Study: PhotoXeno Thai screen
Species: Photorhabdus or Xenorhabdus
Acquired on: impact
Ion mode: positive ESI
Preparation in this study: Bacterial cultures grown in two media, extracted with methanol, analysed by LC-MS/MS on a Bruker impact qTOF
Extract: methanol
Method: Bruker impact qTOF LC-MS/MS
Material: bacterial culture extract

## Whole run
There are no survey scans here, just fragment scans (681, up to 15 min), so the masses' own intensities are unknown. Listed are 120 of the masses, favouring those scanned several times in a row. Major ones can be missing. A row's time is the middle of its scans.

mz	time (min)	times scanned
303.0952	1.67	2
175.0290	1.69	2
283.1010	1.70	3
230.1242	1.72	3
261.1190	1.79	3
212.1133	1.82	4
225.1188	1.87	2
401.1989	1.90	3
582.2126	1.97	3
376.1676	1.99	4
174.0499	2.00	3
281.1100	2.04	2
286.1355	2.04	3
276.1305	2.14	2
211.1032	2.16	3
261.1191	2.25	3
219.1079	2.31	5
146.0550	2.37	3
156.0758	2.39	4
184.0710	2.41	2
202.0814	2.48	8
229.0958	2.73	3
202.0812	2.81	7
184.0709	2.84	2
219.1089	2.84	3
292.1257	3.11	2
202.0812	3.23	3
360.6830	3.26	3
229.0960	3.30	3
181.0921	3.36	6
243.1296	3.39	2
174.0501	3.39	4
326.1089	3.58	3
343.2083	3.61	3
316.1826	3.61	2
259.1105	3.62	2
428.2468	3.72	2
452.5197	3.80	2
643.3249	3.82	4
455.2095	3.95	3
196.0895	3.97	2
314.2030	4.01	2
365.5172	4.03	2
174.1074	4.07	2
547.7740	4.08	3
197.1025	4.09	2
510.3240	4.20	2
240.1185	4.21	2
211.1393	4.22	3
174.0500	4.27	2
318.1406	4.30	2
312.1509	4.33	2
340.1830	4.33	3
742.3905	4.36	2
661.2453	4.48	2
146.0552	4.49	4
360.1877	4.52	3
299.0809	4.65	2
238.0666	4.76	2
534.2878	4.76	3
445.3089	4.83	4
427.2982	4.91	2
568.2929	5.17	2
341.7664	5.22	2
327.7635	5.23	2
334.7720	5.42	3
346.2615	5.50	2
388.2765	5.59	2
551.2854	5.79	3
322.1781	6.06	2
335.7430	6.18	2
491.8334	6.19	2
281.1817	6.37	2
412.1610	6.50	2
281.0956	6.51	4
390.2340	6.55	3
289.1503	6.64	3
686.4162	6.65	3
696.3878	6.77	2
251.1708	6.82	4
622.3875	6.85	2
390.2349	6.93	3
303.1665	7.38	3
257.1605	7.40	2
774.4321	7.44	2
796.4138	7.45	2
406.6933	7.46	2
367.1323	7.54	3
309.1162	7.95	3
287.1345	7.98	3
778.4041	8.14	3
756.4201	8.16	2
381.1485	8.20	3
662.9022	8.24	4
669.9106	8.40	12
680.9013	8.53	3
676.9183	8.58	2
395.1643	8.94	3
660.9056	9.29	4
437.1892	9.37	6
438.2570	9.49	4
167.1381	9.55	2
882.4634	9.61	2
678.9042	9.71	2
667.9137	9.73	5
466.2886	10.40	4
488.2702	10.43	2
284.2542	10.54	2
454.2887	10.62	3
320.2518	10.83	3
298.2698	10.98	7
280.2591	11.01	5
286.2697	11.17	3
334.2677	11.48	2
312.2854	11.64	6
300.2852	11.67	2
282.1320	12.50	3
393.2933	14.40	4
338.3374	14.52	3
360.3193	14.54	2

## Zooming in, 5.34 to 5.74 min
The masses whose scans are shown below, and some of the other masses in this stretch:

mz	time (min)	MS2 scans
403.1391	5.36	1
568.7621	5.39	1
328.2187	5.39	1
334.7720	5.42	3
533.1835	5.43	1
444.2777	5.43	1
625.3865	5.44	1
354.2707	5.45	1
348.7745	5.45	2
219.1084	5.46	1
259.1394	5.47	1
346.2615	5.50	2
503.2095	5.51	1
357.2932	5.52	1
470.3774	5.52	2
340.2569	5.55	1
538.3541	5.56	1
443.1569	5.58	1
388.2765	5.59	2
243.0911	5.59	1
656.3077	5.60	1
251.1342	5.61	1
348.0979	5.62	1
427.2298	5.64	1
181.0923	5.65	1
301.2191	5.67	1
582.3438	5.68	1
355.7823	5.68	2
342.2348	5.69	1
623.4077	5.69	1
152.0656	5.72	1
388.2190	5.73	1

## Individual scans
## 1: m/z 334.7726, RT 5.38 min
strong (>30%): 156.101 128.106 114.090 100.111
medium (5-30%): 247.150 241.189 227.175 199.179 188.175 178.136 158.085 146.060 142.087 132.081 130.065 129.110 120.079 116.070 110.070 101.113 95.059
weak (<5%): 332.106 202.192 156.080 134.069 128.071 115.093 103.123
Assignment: By mass alone: 116.070 C5H10NO2+, 100.111 C6H14N+. No formula scored well. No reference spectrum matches.

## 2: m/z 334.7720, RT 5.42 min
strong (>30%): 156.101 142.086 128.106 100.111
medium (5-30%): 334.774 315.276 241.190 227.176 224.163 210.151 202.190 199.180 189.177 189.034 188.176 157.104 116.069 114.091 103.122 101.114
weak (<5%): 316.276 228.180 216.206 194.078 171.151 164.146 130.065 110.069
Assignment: By mass alone: 116.069 C5H10NO2+, 103.122 C5H15N2+, 100.111 C6H14N+. No formula scored well. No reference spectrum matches.

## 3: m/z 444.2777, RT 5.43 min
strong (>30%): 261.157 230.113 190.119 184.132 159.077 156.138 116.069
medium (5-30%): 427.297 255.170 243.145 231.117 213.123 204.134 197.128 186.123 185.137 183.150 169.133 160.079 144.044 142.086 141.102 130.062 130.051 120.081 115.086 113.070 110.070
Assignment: By mass alone: 116.069 C5H10NO2+, 115.086 C5H11N2O+. No formula scored well. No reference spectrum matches.

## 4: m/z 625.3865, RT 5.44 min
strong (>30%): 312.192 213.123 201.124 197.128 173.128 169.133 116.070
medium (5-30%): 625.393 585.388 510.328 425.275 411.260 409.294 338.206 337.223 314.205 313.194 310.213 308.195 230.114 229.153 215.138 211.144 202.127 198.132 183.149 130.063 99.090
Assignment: C30H53N6O8+; most likely C30H52N6O8 as [M+H]+. No structure assigned. Likely class: Polypeptides.
Fragment ions:
625.393: precursor
510.328: C25H44N5O6+
425.275: C21H37N4O5+
411.260: C20H35N4O5+
308.195: C16H26N3O3+
229.153: C11H21N2O3+
215.138: C10H19N2O3+
213.123: C10H17N2O3+
211.144: C11H19N2O2+
201.124: C9H17N2O3+
197.128: C10H17N2O2+
183.149: C10H19N2O+
173.128: C8H17N2O2+
169.133: C9H17N2O+
130.063: C9H8N+
116.070: C5H10NO2+
99.090: C5H11N2+

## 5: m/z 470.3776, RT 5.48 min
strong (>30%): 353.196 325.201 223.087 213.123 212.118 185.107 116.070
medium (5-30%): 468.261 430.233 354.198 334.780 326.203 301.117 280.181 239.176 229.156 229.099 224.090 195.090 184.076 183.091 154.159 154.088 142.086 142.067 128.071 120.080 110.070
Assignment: By mass alone: 154.159 C10H20N+, 116.070 C5H10NO2+. No formula scored well. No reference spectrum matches.

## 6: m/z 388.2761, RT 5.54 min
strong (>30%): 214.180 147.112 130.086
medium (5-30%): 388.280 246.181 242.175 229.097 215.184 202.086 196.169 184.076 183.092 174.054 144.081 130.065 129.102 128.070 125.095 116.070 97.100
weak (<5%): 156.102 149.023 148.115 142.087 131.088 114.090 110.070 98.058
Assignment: C19H38N3O5+; most likely C19H37N3O5 as [M+H]+. No structure assigned.
Fragment ions:
388.280: precursor
242.175: C13H24NO3+
214.180: C12H24NO2+
202.086: C12H12NO2+
196.169: C12H22NO+
184.076: C12H10NO+
183.092: C12H11N2+
174.054: C10H8NO2+
147.112: C6H15N2O2+
144.081: C10H10N+
130.086: C6H12NO2+
130.065: C9H8N+
129.102: C6H13N2O+
128.070: C6H10NO2+
125.095: C8H13O+
116.070: C5H10NO2+
97.100: C7H13+
Chance of each structure for C19H37N3O5 [M+H]+:
0.20 CCCCCC(O)CC(=O)NC(C(=O)NC(CCCCN)C(=O)O)C(C)C (in silico)
0.80 none of these

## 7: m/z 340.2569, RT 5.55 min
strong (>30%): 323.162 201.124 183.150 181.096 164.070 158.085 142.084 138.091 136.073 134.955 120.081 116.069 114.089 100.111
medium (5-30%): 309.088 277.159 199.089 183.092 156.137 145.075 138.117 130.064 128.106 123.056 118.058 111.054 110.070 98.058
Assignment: By mass alone: 116.069 C5H10NO2+, 100.111 C6H14N+. Candidate ion formulas, none certain: C18H34N3O3+ 0.25. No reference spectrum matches.

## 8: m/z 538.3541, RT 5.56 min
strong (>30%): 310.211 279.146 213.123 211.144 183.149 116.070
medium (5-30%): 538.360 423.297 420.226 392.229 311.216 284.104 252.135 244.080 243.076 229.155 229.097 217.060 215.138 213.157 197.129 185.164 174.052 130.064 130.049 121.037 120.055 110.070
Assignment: C27H48N5O6+; most likely C27H47N5O6 as [M+H]+. No structure assigned. This scan alone may not settle the call.
Fragment ions:
538.360: precursor
310.211: C16H28N3O3+
229.097: C13H13N2O2+
217.060: C11H9N2O3+
215.138: C10H19N2O3+
213.123: C10H17N2O3+
211.144: C11H19N2O2+
197.129: C10H17N2O2+
185.164: C10H21N2O+
183.149: C10H19N2O+
130.064: C9H8N+
130.049: C5H8NO3+
120.055: C6H6N3+
116.070: C5H10NO2+
110.070: C5H8N3+

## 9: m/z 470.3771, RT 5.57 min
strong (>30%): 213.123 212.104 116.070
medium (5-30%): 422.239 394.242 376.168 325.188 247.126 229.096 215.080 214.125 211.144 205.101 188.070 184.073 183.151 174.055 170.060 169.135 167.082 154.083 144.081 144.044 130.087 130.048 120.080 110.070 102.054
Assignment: By mass alone: 130.087 C6H12NO2+, 116.070 C5H10NO2+, 102.054 C4H8NO2+. No formula scored well. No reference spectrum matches.

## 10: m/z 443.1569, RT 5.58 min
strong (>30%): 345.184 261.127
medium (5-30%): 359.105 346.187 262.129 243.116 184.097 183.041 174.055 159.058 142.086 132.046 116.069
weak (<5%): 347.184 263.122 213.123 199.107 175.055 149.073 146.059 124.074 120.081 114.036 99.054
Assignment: C16H32N2O8PS+; most likely C16H31N2O8PS as [M+H]+. No structure assigned. Likely class: Carboxylic acids and derivatives.
Fragment ions:
345.184: C16H29N2O4S+
184.097: C9H14NO3+
174.055: C10H8NO2+
159.058: C6H11N2OS+
146.059: C9H8NO+
142.086: C7H12NO2+
132.046: C5H10NOS+
120.081: C8H10N+
116.069: C5H10NO2+
99.054: C4H7N2O+
Chance of each structure for C16H31N2O8PS [M+H]+:
0.13 CCCCC(=O)SCCNC(=O)CCNC(=O)C(O)C(C)(C)COP(=O)(O)O (in silico)
0.06 CC(C)CC(=O)SCCNC(=O)CCNC(=O)C(O)C(C)(C)COP(=O)(O)O (in silico)
0.81 none of these

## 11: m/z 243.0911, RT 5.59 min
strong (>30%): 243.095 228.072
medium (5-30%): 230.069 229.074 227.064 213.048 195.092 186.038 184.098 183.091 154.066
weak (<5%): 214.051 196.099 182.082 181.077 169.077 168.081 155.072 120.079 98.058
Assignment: Candidate ion formulas, none certain: C14H15N2S+ 0.17. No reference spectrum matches.

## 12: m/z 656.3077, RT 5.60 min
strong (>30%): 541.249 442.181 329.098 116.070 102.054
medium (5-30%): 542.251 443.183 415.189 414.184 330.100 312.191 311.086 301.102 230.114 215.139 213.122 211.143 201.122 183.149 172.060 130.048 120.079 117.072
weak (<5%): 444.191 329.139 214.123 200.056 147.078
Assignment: By mass alone: 116.070 C5H10NO2+, 102.054 C4H8NO2+. No formula scored well. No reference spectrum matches.

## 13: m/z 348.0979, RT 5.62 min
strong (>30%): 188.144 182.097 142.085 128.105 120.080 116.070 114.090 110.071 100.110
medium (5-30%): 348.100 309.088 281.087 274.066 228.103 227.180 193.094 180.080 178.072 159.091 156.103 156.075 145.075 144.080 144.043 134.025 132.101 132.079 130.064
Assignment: Candidate ion formulas, none certain: C16H18N3O4S+ 0.52. The first would be C16H17N3O4S as [M+H]+. If C16H18N3O4S+: fragment formulas: 309.088 C14H17N2O4S+, 281.087 C16H13N2O3+, 193.094 C10H13N2O2+, 188.144 C13H18N+, 159.091 C10H11N2+, 156.075 C6H10N3O2+, 145.075 C9H9N2+, 144.080 C10H10N+, 144.043 C9H6NO+, 142.085 C7H12NO2+, 134.025 C4H8NO2S+, 132.079 C9H10N+, 130.064 C9H8N+, 120.080 C8H10N+, 116.070 C5H10NO2+, 114.090 C6H12NO+, 110.071 C5H8N3+. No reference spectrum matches.

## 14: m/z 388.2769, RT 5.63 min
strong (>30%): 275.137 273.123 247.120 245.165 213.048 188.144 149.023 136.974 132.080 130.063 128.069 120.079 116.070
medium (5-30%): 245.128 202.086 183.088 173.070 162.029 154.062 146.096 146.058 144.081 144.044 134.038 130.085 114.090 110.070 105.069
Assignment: C19H38N3O5+; most likely C19H37N3O5 as [M+H]+. No structure assigned. This scan alone may not settle the call.
Fragment ions:
202.086: C12H12NO2+
188.144: C13H18N+
173.070: C10H9N2O+
149.023: C8H5O3+
146.096: C10H12N+
146.058: C9H8NO+
144.081: C10H10N+
144.044: C9H6NO+
132.080: C9H10N+
130.085: C6H12NO2+
130.063: C9H8N+
128.069: C6H10NO2+
120.079: C8H10N+
116.070: C5H10NO2+
114.090: C6H12NO+
110.070: C5H8N3+
105.069: C8H9+
Chance of each structure for C19H37N3O5 [M+H]+:
0.14 CCCCCC(O)CC(=O)NC(C(=O)NC(CCCCN)C(=O)O)C(C)C (in silico)
0.86 none of these

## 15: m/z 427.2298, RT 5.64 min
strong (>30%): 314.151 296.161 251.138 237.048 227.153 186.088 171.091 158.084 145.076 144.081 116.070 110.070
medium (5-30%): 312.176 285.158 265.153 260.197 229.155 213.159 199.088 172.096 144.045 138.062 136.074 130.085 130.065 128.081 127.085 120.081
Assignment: By mass alone: 116.070 C5H10NO2+. No formula scored well. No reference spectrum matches.

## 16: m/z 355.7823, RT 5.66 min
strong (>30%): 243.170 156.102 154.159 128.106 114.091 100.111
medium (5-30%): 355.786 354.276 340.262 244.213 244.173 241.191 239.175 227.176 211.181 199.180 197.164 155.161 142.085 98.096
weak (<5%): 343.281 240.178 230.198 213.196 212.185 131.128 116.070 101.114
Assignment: By mass alone: 154.159 C10H20N+, 100.111 C6H14N+, 98.096 C6H12N+. No formula scored well. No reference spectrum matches.

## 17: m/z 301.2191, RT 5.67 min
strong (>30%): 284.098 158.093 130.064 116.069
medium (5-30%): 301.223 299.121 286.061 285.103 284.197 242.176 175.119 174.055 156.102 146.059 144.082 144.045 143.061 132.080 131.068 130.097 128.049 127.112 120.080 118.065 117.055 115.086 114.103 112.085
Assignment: Ion formula probably C14H29N4O3+. This scan alone may not settle the call.
Fragment ions:
301.223: precursor
284.197: C14H26N3O3+
242.176: C13H24NO3+
175.119: C6H15N4O2+
156.102: C8H14NO2+
146.059: C9H8NO+
144.082: C10H10N+
144.045: C9H6NO+
143.061: C9H7N2+
132.080: C9H10N+
130.097: C5H12N3O+
130.064: C9H8N+
128.049: C9H6N+
127.112: C8H15O+
120.080: C8H10N+
118.065: C8H8N+
117.055: C5H9O3+
116.069: C5H10NO2+
115.086: C5H11N2O+
114.103: C5H12N3+
112.085: C5H10N3+

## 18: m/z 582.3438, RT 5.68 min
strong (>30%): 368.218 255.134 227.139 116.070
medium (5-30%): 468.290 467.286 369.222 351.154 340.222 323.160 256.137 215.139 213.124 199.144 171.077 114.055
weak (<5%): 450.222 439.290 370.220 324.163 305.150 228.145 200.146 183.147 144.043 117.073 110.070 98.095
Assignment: C28H48N5O8+; most likely C28H47N5O8 as [M+H]+. No structure assigned. Likely class: Carboxylic acids and derivatives.
Fragment ions:
467.286: C23H39N4O6+
450.222: C22H32N3O7+
368.218: C18H30N3O5+
351.154: C17H23N2O6+
323.160: C16H23N2O5+
227.139: C11H19N2O3+
199.144: C10H19N2O2+
171.077: C7H11N2O3+
116.070: C5H10NO2+
114.055: C5H8NO2+
98.095: C6H12N+

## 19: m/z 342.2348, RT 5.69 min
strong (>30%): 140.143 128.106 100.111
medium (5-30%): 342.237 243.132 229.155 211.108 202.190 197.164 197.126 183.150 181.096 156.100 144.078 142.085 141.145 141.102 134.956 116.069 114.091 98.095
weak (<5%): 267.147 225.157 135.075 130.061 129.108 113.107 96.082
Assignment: By mass alone: 140.143 C9H18N+, 116.069 C5H10NO2+, 100.111 C6H14N+, 98.095 C6H12N+. Candidate ion formulas, none certain: C17H32N3O4+ 0.15. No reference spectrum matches.

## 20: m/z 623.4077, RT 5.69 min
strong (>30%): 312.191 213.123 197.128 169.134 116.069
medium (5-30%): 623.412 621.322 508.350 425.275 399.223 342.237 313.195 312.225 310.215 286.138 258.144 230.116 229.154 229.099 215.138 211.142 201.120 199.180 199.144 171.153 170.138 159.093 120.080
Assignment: By mass alone: 116.069 C5H10NO2+. No formula scored well. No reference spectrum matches.

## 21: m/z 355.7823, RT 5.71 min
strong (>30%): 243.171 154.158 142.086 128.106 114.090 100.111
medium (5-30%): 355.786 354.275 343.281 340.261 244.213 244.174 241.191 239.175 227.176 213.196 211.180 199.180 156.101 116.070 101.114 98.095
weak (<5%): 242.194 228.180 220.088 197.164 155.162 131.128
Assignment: By mass alone: 154.158 C10H20N+, 116.070 C5H10NO2+, 100.111 C6H14N+, 98.095 C6H12N+. No formula scored well. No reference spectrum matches.

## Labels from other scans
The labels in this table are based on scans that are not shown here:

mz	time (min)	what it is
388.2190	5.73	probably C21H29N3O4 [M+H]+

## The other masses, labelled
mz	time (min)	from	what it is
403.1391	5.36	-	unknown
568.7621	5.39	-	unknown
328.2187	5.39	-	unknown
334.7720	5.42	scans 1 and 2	unknown
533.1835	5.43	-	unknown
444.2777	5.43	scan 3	unknown
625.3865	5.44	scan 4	probably C30H52N6O8 [M+H]+
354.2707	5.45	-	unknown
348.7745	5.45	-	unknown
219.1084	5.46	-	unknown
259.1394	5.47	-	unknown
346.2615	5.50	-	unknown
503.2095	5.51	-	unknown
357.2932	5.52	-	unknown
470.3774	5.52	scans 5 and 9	unknown
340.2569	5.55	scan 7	unknown
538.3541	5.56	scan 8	probably C27H47N5O6 [M+H]+
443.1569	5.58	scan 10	probably C16H31N2O8PS [M+H]+
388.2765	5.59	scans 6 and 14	probably C19H37N3O5 [M+H]+
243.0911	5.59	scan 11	unknown
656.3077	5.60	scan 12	unknown
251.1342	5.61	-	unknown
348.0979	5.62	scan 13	unknown
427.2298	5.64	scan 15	unknown
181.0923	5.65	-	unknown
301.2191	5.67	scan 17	tentatively C14H29N4O3+
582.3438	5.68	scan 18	probably C28H47N5O8 [M+H]+
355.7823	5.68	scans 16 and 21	unknown
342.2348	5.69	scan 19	unknown
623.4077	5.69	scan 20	unknown
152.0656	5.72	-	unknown